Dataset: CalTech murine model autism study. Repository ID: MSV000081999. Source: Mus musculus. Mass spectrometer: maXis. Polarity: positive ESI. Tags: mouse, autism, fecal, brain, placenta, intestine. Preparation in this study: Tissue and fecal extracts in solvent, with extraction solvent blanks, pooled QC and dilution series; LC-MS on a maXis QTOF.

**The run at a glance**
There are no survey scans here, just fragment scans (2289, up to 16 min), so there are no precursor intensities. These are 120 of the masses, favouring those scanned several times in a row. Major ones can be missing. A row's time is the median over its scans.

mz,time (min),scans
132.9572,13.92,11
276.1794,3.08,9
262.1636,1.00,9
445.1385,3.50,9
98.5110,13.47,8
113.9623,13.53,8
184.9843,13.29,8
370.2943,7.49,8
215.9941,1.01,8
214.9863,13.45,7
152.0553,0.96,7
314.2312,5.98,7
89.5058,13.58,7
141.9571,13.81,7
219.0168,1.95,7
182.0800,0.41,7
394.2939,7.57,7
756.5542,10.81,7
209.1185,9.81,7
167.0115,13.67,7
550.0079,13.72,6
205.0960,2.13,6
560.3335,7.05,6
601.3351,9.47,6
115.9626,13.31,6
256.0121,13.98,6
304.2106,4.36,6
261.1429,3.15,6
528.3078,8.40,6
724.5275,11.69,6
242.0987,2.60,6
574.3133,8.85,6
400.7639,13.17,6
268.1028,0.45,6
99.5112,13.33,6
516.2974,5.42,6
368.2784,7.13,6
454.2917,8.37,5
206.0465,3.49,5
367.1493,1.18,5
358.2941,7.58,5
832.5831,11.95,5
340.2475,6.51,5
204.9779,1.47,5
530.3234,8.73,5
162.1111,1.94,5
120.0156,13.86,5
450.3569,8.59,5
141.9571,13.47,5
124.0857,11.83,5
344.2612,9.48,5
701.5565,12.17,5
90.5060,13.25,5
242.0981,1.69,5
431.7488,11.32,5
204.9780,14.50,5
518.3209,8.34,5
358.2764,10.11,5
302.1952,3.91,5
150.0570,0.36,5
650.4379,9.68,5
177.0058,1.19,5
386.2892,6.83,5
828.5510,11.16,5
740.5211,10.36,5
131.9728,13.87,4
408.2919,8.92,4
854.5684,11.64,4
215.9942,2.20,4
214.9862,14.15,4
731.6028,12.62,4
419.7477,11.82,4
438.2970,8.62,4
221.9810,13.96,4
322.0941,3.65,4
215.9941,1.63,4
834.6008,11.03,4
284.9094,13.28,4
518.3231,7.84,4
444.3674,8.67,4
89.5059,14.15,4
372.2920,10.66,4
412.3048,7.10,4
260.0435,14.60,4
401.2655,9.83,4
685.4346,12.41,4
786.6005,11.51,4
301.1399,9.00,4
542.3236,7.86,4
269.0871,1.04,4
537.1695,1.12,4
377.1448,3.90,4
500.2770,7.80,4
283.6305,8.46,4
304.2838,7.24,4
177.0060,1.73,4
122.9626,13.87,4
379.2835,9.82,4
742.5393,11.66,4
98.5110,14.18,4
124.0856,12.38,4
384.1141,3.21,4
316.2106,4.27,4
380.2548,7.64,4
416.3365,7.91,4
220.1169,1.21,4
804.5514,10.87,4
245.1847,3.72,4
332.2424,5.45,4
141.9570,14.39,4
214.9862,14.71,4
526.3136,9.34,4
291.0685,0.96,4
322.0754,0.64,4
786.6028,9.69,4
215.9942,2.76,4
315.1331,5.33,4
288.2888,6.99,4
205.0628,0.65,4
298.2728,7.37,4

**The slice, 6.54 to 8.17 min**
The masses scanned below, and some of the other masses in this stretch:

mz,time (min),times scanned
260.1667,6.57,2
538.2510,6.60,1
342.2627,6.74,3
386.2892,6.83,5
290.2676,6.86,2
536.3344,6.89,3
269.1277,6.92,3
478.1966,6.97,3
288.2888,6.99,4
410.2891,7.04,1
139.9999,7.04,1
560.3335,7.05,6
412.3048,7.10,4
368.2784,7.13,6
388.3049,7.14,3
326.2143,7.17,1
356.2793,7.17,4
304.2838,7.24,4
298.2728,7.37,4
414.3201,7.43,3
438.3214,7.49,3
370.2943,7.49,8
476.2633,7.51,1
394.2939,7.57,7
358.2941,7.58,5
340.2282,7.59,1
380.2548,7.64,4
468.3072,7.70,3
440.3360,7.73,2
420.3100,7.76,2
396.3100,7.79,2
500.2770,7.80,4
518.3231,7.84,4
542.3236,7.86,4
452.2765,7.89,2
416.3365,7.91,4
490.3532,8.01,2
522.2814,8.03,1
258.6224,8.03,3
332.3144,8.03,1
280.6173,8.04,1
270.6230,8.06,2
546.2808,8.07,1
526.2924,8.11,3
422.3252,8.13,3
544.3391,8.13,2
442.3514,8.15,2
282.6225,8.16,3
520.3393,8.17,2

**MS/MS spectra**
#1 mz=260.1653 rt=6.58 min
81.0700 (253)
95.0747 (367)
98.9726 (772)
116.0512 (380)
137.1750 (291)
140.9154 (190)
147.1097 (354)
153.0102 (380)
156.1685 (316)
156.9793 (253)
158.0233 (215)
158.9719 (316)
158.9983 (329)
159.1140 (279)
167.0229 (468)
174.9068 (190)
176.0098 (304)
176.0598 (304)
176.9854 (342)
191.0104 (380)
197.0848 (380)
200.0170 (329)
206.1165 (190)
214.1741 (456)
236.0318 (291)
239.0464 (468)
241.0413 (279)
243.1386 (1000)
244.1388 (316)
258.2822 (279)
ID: Neutral losses: NH3 to 243.1386. Small ions: 81.0700 C6H9+.

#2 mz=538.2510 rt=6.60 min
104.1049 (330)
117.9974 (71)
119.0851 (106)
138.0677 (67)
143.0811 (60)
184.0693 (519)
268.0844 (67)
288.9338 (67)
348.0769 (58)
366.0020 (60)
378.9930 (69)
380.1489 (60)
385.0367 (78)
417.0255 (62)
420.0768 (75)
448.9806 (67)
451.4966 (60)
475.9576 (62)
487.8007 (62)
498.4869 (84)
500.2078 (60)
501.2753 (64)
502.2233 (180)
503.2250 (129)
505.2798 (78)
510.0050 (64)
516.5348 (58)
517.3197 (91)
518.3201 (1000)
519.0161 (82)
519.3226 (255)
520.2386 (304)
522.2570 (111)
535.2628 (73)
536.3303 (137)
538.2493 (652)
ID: Neutral losses: H2O to 520.2386. Small ions: 119.0851 C9H11+.

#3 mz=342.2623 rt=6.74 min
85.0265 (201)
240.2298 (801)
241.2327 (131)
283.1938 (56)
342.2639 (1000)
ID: Ion formula C19H36NO4+; adduct and structure open. This scan alone may not settle the call.
Peaks:
  342.2639: C19H36NO4+ (precursor)
  240.2298: C15H30NO+

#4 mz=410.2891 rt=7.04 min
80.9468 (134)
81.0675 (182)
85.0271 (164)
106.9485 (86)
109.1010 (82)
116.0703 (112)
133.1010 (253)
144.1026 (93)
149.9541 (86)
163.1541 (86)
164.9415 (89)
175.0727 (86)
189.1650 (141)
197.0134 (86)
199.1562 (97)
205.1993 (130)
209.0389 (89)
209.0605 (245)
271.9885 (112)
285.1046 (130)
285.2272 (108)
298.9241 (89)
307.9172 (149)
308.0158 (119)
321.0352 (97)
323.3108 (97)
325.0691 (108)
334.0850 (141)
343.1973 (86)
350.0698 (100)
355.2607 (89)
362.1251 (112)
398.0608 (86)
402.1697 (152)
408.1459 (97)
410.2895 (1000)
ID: Tentative composition C23H40NO5+.

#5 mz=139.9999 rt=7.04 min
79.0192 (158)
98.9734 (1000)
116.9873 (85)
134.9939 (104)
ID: Tentative composition C2H6NO4S+. This scan alone may not settle the call.
Peaks:
  98.9734: H3O4S+

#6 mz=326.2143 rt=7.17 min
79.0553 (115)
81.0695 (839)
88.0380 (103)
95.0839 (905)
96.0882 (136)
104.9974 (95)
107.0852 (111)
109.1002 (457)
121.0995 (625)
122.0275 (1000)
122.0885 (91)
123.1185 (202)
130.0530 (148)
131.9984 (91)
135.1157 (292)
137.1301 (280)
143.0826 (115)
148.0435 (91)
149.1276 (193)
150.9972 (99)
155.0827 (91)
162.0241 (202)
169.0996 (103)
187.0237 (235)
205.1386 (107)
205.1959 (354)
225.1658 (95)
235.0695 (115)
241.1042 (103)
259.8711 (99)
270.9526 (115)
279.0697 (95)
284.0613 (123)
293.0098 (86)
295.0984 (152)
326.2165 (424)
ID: Ion formula C18H32NO2S+; adduct and structure open.

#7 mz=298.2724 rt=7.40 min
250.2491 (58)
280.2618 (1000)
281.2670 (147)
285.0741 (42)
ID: Likely formula C18H35NO2 ([M+H]+, ion C18H36NO2+). This scan alone may not settle the call.
Peaks:
  280.2618: C18H34NO+

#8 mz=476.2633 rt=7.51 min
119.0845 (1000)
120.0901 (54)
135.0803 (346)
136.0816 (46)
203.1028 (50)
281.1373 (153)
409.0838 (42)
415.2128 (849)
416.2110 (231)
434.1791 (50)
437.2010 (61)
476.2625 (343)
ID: Small ions: 135.0803 C9H11O+, 119.0845 C9H11+.

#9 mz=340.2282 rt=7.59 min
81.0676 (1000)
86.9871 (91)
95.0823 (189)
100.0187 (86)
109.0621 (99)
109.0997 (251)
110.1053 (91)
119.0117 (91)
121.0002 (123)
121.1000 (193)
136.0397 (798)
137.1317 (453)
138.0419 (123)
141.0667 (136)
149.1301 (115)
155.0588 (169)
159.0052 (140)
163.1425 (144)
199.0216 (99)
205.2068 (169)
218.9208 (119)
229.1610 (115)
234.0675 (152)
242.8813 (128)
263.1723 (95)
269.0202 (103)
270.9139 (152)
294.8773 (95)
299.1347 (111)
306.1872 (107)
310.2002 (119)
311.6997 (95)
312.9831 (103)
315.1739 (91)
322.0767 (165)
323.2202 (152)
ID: Tentative composition C19H34NO2S+. Some main peaks are unassigned, so the spectrum may be mixed.

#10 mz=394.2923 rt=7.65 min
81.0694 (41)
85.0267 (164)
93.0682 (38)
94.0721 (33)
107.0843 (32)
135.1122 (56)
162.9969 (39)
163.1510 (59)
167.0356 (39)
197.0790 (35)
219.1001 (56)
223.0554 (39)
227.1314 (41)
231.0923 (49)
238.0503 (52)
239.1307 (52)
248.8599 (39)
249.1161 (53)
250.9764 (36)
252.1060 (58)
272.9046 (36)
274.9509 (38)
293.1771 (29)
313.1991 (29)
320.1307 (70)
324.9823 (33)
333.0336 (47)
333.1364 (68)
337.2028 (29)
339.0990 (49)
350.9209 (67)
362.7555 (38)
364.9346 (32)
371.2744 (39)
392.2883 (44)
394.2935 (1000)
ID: Tentative composition C23H40NO4+. This scan alone may not settle the call.

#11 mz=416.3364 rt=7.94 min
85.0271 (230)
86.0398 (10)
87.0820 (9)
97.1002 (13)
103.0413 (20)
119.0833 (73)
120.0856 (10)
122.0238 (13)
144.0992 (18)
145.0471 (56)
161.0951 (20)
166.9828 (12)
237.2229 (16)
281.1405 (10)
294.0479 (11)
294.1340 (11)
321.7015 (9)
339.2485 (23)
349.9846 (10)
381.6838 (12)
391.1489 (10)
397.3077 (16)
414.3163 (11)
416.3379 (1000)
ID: Small ions: 97.1002 C7H13+, 85.0271 C4H5O2+.

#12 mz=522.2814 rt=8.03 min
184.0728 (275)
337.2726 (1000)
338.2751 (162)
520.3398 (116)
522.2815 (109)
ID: Tentatively the lipid LPS 18:2 (C24H44NO9P, [M+H]+).
Peaks:
  522.2815: C24H45NO9P+ (precursor)
  337.2726: C21H37O3+
  184.0728: C5H15NO4P+

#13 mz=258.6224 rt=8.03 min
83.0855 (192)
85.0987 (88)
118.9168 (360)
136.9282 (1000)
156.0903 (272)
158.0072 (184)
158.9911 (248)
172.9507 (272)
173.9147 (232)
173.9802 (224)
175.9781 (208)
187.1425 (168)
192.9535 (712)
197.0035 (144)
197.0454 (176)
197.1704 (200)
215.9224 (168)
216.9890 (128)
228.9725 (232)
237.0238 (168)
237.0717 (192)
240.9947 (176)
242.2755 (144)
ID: Reads as inorganic or metal-containing ion. This scan alone may not settle the call.

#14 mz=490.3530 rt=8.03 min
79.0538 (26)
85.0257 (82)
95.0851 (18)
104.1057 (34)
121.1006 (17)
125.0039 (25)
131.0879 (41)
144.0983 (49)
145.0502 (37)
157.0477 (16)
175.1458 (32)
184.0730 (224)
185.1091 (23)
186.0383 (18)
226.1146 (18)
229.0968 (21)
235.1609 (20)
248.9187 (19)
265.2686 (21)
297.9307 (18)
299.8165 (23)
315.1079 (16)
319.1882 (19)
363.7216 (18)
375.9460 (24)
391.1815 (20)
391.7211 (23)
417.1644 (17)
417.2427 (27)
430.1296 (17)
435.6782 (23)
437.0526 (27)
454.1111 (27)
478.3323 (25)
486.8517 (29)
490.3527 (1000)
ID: Small ions: 121.1006 C9H13+, 104.1057 C5H14NO+, 95.0851 C7H11+, 79.0538 C6H7+. Commonly read as 104.1057 (choline), though other structures fit.

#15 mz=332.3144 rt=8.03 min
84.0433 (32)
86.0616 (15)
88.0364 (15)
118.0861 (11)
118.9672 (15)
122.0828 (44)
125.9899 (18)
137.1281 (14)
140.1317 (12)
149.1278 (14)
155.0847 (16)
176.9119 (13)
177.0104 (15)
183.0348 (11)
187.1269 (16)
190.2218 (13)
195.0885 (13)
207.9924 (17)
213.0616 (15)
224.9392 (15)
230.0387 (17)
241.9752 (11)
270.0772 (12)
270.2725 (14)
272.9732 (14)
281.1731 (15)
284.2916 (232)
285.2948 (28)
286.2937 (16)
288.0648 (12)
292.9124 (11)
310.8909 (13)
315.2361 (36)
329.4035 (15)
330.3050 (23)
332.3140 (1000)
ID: Tentative composition C19H42NO3+. This scan alone may not settle the call.
Peaks:
  332.3140: C19H42NO3+ (precursor)
  284.2916: C18H38NO+
  118.0861: C5H12NO2+
  84.0433: C4H6NO+

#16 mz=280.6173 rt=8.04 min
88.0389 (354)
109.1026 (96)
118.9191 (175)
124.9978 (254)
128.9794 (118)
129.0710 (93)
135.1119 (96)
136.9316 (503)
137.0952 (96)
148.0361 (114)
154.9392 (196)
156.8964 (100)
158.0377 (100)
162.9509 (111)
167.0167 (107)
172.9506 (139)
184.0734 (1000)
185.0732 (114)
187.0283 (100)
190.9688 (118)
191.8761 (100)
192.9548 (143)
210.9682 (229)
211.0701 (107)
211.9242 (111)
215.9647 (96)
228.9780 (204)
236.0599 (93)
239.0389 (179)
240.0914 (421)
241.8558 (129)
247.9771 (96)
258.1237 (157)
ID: Not annotated.

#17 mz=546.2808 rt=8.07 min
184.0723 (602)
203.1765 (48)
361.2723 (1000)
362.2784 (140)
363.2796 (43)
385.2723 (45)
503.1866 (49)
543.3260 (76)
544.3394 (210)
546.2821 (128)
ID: Probably LPS 20:4, C26H44NO9P, as [M+H]+.
Peaks:
  546.2821: C26H45NO9P+ (precursor)
  385.2723: C25H37O3+
  361.2723: C23H37O3+
  184.0723: C5H15NO4P+

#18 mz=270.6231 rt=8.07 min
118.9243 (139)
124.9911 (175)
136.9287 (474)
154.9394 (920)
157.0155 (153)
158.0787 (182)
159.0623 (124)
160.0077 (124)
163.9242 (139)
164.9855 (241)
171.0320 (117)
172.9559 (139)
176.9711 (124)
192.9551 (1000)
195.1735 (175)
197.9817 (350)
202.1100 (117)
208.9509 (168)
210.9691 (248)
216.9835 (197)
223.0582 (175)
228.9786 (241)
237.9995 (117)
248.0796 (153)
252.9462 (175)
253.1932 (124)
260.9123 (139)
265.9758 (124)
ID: Reads as inorganic or metal-containing ion.

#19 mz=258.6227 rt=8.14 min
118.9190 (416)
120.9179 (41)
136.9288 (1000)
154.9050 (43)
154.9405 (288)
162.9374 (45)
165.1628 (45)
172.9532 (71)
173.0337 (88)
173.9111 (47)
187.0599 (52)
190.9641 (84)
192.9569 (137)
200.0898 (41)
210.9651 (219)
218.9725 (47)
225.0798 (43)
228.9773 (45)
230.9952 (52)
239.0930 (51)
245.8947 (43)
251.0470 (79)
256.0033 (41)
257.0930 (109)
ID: Reads as inorganic or metal-containing ion.

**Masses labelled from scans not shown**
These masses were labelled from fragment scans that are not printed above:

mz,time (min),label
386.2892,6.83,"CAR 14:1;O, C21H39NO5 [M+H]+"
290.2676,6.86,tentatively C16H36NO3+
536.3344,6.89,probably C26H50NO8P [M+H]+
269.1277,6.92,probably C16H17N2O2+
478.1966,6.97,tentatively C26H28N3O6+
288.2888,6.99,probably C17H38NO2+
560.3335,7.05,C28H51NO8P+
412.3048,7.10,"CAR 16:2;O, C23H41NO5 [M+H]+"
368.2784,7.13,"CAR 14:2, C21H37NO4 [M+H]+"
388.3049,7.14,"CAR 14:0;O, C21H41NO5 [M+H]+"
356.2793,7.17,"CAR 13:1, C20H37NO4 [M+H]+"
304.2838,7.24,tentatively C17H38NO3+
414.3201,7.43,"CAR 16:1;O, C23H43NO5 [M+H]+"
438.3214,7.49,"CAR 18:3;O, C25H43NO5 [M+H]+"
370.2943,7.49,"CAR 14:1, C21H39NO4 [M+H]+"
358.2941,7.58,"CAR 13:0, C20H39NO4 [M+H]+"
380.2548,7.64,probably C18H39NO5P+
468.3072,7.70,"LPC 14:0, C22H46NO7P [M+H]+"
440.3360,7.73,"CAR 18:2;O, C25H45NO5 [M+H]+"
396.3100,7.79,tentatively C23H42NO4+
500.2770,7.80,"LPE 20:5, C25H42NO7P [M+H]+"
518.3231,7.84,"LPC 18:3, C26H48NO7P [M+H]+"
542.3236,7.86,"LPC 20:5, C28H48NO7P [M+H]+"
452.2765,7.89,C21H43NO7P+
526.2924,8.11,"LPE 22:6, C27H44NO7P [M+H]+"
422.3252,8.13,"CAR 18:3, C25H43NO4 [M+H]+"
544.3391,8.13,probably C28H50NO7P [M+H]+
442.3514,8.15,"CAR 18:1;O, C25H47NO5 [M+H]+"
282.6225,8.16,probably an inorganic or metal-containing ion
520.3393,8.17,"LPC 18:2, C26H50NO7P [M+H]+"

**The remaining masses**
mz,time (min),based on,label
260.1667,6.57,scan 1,unassigned
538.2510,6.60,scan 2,unassigned
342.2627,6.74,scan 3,probably C19H36NO4+
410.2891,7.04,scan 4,tentatively C23H40NO5+
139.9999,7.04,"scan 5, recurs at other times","tentatively C2H6NO4S+ (perhaps background, or a peak's tail)"
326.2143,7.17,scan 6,probably C18H32NO2S+
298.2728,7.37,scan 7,probably C18H35NO2 [M+H]+
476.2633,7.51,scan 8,unassigned
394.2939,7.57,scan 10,tentatively C23H40NO4+
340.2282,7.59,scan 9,tentatively C19H34NO2S+ (the spectrum may be mixed)
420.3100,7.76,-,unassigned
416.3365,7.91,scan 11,unassigned
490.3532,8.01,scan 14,unassigned
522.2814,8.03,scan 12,"tentatively LPS 18:2, C24H44NO9P [M+H]+"
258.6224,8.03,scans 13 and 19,probably an inorganic or metal-containing ion
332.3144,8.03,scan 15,tentatively C19H42NO3+
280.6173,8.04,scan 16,unassigned
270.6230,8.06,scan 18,probably an inorganic or metal-containing ion
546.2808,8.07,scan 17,"likely LPS 20:4, C26H44NO9P [M+H]+"